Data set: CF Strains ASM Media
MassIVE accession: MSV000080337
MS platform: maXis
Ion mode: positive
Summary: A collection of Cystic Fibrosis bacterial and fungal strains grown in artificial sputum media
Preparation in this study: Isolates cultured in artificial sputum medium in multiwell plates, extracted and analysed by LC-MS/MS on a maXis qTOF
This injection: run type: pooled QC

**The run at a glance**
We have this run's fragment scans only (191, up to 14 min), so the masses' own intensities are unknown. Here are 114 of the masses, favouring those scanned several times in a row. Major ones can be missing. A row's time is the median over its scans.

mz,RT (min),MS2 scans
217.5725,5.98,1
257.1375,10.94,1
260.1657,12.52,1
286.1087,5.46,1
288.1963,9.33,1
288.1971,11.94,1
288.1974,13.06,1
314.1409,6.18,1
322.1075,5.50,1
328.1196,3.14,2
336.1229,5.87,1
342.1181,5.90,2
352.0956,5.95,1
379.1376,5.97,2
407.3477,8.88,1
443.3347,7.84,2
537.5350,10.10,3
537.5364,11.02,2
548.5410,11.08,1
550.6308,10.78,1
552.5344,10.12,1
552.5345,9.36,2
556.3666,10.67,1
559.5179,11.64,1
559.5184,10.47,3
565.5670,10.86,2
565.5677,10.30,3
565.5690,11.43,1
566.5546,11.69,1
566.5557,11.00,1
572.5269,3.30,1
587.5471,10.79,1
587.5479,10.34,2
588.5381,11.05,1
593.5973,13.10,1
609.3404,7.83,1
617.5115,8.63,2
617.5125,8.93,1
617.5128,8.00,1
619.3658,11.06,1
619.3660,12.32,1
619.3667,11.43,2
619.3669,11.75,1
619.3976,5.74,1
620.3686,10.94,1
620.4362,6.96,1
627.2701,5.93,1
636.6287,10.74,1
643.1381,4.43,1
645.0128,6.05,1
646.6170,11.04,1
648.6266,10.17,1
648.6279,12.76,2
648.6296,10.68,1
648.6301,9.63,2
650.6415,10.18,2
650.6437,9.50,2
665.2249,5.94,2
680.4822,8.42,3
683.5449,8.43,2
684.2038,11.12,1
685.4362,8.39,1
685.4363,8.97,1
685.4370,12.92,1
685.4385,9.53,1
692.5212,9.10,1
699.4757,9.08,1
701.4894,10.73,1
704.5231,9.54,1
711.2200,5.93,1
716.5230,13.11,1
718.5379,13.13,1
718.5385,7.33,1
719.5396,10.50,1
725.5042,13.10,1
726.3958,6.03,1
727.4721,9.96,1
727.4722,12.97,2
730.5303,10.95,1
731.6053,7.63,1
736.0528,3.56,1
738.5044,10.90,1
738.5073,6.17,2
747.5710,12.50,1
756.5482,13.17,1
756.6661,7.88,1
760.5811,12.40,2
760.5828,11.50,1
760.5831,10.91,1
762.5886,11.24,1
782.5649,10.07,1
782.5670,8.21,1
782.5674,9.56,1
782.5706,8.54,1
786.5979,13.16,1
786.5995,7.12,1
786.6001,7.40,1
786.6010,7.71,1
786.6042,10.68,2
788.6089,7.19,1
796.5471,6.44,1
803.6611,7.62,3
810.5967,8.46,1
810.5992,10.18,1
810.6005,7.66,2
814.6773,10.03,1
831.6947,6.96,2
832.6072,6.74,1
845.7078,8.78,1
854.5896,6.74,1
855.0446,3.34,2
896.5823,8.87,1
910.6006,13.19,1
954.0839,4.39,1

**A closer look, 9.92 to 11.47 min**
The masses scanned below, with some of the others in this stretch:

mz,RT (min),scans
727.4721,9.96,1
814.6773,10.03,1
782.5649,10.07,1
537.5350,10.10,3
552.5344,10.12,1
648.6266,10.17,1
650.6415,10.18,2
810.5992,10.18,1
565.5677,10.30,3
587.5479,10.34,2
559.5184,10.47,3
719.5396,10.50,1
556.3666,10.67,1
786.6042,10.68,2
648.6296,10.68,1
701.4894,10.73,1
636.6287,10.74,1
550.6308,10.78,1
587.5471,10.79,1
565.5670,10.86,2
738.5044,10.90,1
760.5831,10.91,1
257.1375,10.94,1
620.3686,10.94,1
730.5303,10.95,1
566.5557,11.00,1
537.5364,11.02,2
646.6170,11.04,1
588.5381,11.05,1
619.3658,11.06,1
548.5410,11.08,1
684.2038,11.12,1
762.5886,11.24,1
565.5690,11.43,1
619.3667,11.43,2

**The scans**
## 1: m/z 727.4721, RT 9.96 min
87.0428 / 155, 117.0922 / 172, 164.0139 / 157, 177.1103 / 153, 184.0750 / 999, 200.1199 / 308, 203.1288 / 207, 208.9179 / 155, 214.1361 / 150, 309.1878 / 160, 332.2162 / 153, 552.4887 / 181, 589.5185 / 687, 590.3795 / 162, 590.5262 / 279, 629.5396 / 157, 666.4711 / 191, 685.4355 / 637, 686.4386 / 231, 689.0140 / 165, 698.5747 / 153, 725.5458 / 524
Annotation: Small ions: 117.0922 C6H13O2+, 87.0428 C4H7O2+.

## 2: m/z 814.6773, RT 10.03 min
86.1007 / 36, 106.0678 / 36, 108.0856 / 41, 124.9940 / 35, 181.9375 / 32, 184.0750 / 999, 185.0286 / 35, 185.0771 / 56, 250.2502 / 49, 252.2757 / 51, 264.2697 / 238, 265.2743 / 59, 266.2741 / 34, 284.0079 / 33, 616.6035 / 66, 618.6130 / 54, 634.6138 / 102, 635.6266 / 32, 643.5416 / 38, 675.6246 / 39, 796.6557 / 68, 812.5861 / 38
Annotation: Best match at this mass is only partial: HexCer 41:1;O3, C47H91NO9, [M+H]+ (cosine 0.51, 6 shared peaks). Mass differences fit C6H12O6 to 634.6138.

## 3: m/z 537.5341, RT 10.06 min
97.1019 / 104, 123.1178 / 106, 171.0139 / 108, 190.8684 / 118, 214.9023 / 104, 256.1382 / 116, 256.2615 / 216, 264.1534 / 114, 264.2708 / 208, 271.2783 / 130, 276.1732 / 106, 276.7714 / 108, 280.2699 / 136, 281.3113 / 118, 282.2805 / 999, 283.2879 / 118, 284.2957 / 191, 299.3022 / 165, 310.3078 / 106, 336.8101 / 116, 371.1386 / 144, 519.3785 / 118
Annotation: Tentative composition C34H69N2O2+.
Peaks: 284.2957 = C18H38NO+ | 282.2805 = C18H36NO+ | 264.2708 = C18H34N+ | 256.2615 = C16H34NO+ | 123.1178 = C9H15+ | 97.1019 = C7H13+
Candidates for C34H68N2O2 [M+H]+, with the chance of each: N-[2-(hexadecanoylamino)ethyl]hexadecanamide, CCCCCCCCCCCCCCCC(=O)NCCNC(=O)CCCCCCCCCCCCCCC: 0.38 | other: 0.62

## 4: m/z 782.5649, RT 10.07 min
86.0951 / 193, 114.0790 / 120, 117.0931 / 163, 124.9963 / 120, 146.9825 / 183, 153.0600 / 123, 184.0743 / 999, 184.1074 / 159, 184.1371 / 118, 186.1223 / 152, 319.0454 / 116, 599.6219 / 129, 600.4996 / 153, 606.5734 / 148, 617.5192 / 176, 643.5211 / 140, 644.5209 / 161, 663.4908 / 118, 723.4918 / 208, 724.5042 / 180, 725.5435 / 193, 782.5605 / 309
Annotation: A weak lead: PC 36:4, C44H80NO8P, [M+H]+. A better scan would help confirm this.
Peaks: 782.5605 = C44H81NO8P+ (precursor) | 725.5435 = C42H78O7P+ (loss of C2H3NO) | 723.4918 = C41H72O8P+ (loss of C3H9N) | 643.5211 = C41H72O3P+ (loss of C3H9NO5) | 600.4996 = C38H66NO4+ (loss of C6H15O4P) | 86.0951 = C5H12N+

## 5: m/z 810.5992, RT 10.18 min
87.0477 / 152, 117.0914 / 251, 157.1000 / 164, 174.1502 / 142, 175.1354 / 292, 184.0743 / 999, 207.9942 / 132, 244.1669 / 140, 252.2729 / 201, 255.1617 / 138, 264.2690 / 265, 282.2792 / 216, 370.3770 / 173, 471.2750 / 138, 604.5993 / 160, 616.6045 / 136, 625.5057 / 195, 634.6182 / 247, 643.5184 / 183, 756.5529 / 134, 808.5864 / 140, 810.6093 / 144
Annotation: Likely the lipid PC 38:4 (C46H84NO8P, [M+H]+).
Peaks: 810.6093 = C46H85NO8P+ (precursor) | 756.5529 = C42H79NO8P+ (loss of C4H6) | 616.6045 = C41H78NO2+ (loss of C5H7O6P) | 282.2792 = C18H36NO+ | 264.2690 = C18H34N+ | 174.1502 = C9H20NO2+ | 157.1000 = C12H13+ | 117.0914 = C6H13O2+

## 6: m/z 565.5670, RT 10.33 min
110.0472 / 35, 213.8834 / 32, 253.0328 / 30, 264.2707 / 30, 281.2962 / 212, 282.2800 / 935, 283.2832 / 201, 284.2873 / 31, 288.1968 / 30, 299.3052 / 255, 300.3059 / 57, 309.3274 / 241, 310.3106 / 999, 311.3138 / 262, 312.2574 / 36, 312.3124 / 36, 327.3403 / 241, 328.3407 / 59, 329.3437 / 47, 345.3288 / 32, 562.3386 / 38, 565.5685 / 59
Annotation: Likely N-[2-(hexadecanoylamino)ethyl]octadecanamide, CCCCCCCCCCCCCCCCCC(=O)NCCNC(=O)CCCCCCCCCCCCCCC or a close isomer (C36H72N2O2, [M+H]+).
Peaks: 565.5685 = C36H73N2O2+ (precursor) | 310.3106 = C20H40NO+ | 309.3274 = C20H41N2+ | 299.3052 = C18H39N2O+ | 282.2800 = C18H36NO+ | 281.2962 = C18H37N2+

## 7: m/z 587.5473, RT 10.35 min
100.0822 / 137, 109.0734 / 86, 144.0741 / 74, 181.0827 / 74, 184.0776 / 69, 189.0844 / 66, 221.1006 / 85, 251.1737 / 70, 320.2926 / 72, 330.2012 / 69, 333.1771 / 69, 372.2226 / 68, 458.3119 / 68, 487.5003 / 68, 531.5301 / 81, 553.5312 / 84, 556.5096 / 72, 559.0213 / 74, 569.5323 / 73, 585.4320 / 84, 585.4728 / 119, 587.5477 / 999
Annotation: Appears at about the same time as scan 6, and the two masses fit one molecule, C36H72N2O2, as [M+H]+ there and [M+Na]+ here. So this ion is probably C36H72N2NaO2+.

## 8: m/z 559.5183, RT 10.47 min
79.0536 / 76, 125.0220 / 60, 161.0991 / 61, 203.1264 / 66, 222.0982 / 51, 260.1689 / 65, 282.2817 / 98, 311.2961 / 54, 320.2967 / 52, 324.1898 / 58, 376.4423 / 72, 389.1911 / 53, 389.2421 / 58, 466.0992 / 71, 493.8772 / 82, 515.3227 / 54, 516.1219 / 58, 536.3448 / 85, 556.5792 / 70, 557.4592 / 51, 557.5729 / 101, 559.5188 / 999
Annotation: Tentative composition C34H68N2NaO2+. Another ion of the same compound would help confirm this.

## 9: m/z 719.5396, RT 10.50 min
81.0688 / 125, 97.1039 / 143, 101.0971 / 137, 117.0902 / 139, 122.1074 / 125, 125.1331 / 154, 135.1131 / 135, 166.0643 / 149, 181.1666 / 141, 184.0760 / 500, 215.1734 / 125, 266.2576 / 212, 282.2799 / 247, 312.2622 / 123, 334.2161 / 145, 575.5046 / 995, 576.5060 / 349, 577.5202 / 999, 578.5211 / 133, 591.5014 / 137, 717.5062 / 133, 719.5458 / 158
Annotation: Tentative composition C39H77NO8P+. What was isolated is the M+1 isotope of that ion.

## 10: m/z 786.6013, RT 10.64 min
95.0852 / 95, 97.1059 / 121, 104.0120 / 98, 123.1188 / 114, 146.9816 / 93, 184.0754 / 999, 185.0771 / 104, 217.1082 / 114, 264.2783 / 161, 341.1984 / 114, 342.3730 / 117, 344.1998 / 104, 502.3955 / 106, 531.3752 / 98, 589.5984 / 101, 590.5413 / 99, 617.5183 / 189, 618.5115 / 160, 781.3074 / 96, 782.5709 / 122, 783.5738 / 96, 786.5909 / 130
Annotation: Tentative composition C44H85NO8P+. Likely class: Glycerophospholipids.
Peaks: 618.5115 = C38H68NO5+ | 342.3730 = C22H48NO+ | 217.1082 = C10H17O5+ | 184.0754 = C12H10NO+ | 95.0852 = C7H11+

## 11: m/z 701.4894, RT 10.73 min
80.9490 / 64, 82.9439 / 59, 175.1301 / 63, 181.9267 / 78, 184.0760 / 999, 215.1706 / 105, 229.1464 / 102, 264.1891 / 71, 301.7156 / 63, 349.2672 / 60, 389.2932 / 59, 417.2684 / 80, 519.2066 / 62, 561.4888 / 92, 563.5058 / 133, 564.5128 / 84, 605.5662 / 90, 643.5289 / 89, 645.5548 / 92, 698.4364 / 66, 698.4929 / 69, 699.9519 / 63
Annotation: Tentative composition C37H70N2O8P+.
Peaks: 184.0760 = C12H10NO+

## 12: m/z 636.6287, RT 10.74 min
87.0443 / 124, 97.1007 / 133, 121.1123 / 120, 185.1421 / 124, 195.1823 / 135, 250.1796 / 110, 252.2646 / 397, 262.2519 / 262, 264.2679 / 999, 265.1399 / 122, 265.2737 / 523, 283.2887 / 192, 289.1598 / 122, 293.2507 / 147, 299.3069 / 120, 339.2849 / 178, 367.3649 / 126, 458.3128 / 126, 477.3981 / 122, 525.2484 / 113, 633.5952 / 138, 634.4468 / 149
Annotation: Likely the lipid Cer 41:1;O2 (C41H81NO3, [M+H]+).

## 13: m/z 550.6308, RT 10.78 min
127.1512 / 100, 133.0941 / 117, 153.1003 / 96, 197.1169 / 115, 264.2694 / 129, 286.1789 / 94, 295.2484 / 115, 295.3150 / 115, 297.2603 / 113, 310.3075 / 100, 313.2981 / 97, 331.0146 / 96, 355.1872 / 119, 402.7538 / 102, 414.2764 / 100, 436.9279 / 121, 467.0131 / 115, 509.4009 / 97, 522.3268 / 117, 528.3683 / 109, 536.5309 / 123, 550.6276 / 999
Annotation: Tentative composition C38H80N+. A better scan would help confirm this.

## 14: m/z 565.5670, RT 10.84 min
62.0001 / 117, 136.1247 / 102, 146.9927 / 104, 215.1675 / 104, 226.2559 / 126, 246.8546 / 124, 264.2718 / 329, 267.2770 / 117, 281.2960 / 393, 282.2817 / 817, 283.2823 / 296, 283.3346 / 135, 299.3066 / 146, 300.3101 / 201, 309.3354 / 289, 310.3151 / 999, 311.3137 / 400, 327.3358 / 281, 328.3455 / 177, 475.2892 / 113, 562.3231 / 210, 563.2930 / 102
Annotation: Tentative composition C36H73N2O2+. Some main peaks are unassigned, so the spectrum may be mixed.

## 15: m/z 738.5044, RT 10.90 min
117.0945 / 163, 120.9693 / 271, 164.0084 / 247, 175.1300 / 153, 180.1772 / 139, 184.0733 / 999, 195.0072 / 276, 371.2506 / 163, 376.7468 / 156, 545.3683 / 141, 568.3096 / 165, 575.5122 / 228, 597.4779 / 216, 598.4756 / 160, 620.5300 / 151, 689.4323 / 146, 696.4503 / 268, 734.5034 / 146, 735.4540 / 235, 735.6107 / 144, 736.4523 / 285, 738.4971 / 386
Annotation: Tentative composition C39H74NNaO8P+. Likely class: Glycerophospholipids.
Peaks: 738.4971 = C39H74NNaO8P+ (precursor) | 620.5300 = C38H70NO5+ (loss of CH4NaO3P) | 164.0084 = C2H8NNaO4P+ | 120.9693 = C2H2O4P+

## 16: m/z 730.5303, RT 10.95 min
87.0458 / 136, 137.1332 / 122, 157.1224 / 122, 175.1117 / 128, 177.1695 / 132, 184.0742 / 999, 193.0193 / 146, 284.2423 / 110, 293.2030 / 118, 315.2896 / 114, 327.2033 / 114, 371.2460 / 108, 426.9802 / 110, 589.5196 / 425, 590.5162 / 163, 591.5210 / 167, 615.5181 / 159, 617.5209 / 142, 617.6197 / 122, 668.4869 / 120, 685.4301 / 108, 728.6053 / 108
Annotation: Small ions: 137.1332 C10H17+.

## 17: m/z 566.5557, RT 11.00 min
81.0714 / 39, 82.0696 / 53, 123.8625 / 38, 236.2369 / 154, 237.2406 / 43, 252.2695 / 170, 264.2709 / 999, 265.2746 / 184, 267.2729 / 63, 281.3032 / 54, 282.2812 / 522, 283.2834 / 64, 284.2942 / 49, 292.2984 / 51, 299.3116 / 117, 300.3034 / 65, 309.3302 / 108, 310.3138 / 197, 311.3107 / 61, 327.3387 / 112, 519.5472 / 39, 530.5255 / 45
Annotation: A weak lead: Cer 36:1;O2, C36H71NO3, [M+H]+.
Peaks: 530.5255 = C36H68NO+ (loss of 2 H2O) | 292.2984 = C20H38N+ | 284.2942 = C18H38NO+ | 282.2812 = C18H36NO+ | 264.2709 = C18H34N+ | 252.2695 = C17H34N+ | 236.2369 = C16H30N+

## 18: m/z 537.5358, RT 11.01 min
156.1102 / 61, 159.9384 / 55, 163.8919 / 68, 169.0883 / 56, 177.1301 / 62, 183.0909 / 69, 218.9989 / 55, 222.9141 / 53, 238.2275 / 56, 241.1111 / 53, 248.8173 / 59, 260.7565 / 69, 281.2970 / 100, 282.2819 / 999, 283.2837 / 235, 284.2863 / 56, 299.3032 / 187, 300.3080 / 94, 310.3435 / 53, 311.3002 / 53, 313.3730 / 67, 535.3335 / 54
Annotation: Likely formula C34H68N2O2 ([M+H]+, ion C34H69N2O2+).

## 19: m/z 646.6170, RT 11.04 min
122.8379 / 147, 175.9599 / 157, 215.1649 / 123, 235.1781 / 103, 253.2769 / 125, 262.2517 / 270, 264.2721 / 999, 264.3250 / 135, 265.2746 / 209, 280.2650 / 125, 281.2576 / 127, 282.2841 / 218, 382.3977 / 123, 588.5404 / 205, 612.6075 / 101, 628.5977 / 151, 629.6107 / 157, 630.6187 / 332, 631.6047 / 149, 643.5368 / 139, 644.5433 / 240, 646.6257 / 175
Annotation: Tentative composition C42H80NO3+.

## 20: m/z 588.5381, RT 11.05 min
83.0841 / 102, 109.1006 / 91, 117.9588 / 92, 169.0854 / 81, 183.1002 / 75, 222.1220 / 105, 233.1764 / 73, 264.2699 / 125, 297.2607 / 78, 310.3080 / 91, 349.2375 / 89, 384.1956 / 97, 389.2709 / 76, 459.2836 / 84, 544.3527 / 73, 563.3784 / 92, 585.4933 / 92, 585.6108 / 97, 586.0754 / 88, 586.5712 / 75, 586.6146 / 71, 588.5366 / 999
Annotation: Appears at about the same time as scan 17, and together they fit one molecule, C36H71NO3, as [M+H]+ there and [M+Na]+ here. The ion is then C36H71NNaO3+.

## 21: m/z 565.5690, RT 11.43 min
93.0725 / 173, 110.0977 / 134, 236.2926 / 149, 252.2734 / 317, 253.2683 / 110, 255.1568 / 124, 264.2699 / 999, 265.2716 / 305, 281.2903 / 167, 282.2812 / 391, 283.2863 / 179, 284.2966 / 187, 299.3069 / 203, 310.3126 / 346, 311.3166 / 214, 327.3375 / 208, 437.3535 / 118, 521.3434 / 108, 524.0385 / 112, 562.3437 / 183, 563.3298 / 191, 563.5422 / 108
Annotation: [M+H]+ of C36H72N2O2; a weak lead is N-[2-(hexadecanoylamino)ethyl]octadecanamide, CCCCCCCCCCCCCCCCCC(=O)NCCNC(=O)CCCCCCCCCCCCCCC or something close to it. A better scan would help confirm this.
Peaks: 327.3375 = C20H43N2O+ | 310.3126 = C20H40NO+ | 299.3069 = C18H39N2O+ | 284.2966 = C18H38NO+ | 282.2812 = C18H36NO+ | 264.2699 = C18H34N+ | 110.0977 = C7H12N+

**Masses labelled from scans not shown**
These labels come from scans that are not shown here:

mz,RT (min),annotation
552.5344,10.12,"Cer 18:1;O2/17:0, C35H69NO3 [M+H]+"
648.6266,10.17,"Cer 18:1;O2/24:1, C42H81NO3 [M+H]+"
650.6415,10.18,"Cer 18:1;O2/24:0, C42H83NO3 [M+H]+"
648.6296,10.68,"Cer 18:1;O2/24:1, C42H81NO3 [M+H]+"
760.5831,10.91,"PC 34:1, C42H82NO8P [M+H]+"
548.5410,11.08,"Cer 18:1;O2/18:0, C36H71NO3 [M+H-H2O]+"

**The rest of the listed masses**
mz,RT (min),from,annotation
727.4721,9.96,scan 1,unassigned
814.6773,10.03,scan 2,unassigned
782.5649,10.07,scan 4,"tentatively PC 36:4, C44H80NO8P [M+H]+"
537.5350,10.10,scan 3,tentatively C34H69N2O2+
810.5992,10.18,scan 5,"likely PC 38:4, C46H84NO8P [M+H]+"
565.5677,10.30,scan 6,"likely N-[2-(hexadecanoylamino)ethyl]octadecanamide or an isomer, C36H72N2O2 [M+H]+, usually a lab contaminant"
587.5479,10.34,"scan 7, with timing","probably [M+Na]+ of the molecule that gives 565.5677 (likely N-[2-(hexadecanoylamino)ethyl]octadecanamide or an isomer), usually a lab contaminant"
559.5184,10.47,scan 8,tentatively C34H68N2NaO2+
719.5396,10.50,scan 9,perhaps an isotope peak of C39H77NO8P+
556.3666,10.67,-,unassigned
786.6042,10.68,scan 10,tentatively C44H85NO8P+
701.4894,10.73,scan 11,tentatively C37H70N2O8P+
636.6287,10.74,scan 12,"likely Cer 41:1;O2, C41H81NO3 [M+H]+"
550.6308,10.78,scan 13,tentatively C38H80N+
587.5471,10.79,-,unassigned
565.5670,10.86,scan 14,tentatively C36H73N2O2+ (the spectrum may be mixed)
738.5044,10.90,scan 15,tentatively C39H74NNaO8P+
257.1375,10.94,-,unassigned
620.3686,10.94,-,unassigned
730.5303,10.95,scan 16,unassigned
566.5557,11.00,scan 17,"tentatively Cer 36:1;O2, C36H71NO3 [M+H]+"
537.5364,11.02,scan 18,probably C34H68N2O2 [M+H]+
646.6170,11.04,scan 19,tentatively C42H80NO3+
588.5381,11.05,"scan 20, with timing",probably [M+Na]+ of the molecule that gives 566.5557 (tentatively Cer 36:1;O2)
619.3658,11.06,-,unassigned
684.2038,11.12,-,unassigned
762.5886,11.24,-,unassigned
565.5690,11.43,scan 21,"tentatively N-[2-(hexadecanoylamino)ethyl]octadecanamide or an isomer, C36H72N2O2 [M+H]+, usually a lab contaminant"
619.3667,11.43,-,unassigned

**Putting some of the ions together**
- At 10.30 min, 2 masses probably come from one molecule, likely N-[2-(hexadecanoylamino)ethyl]octadecanamide or an isomer (C36H72N2O2), usually a lab contaminant: 565.5677 [M+H]+ and 587.5479 [M+Na]+.
- At 11.00 min, 2 masses probably come from one molecule, tentatively Cer 36:1;O2 (C36H71NO3): 566.5557 [M+H]+ and 588.5381 [M+Na]+.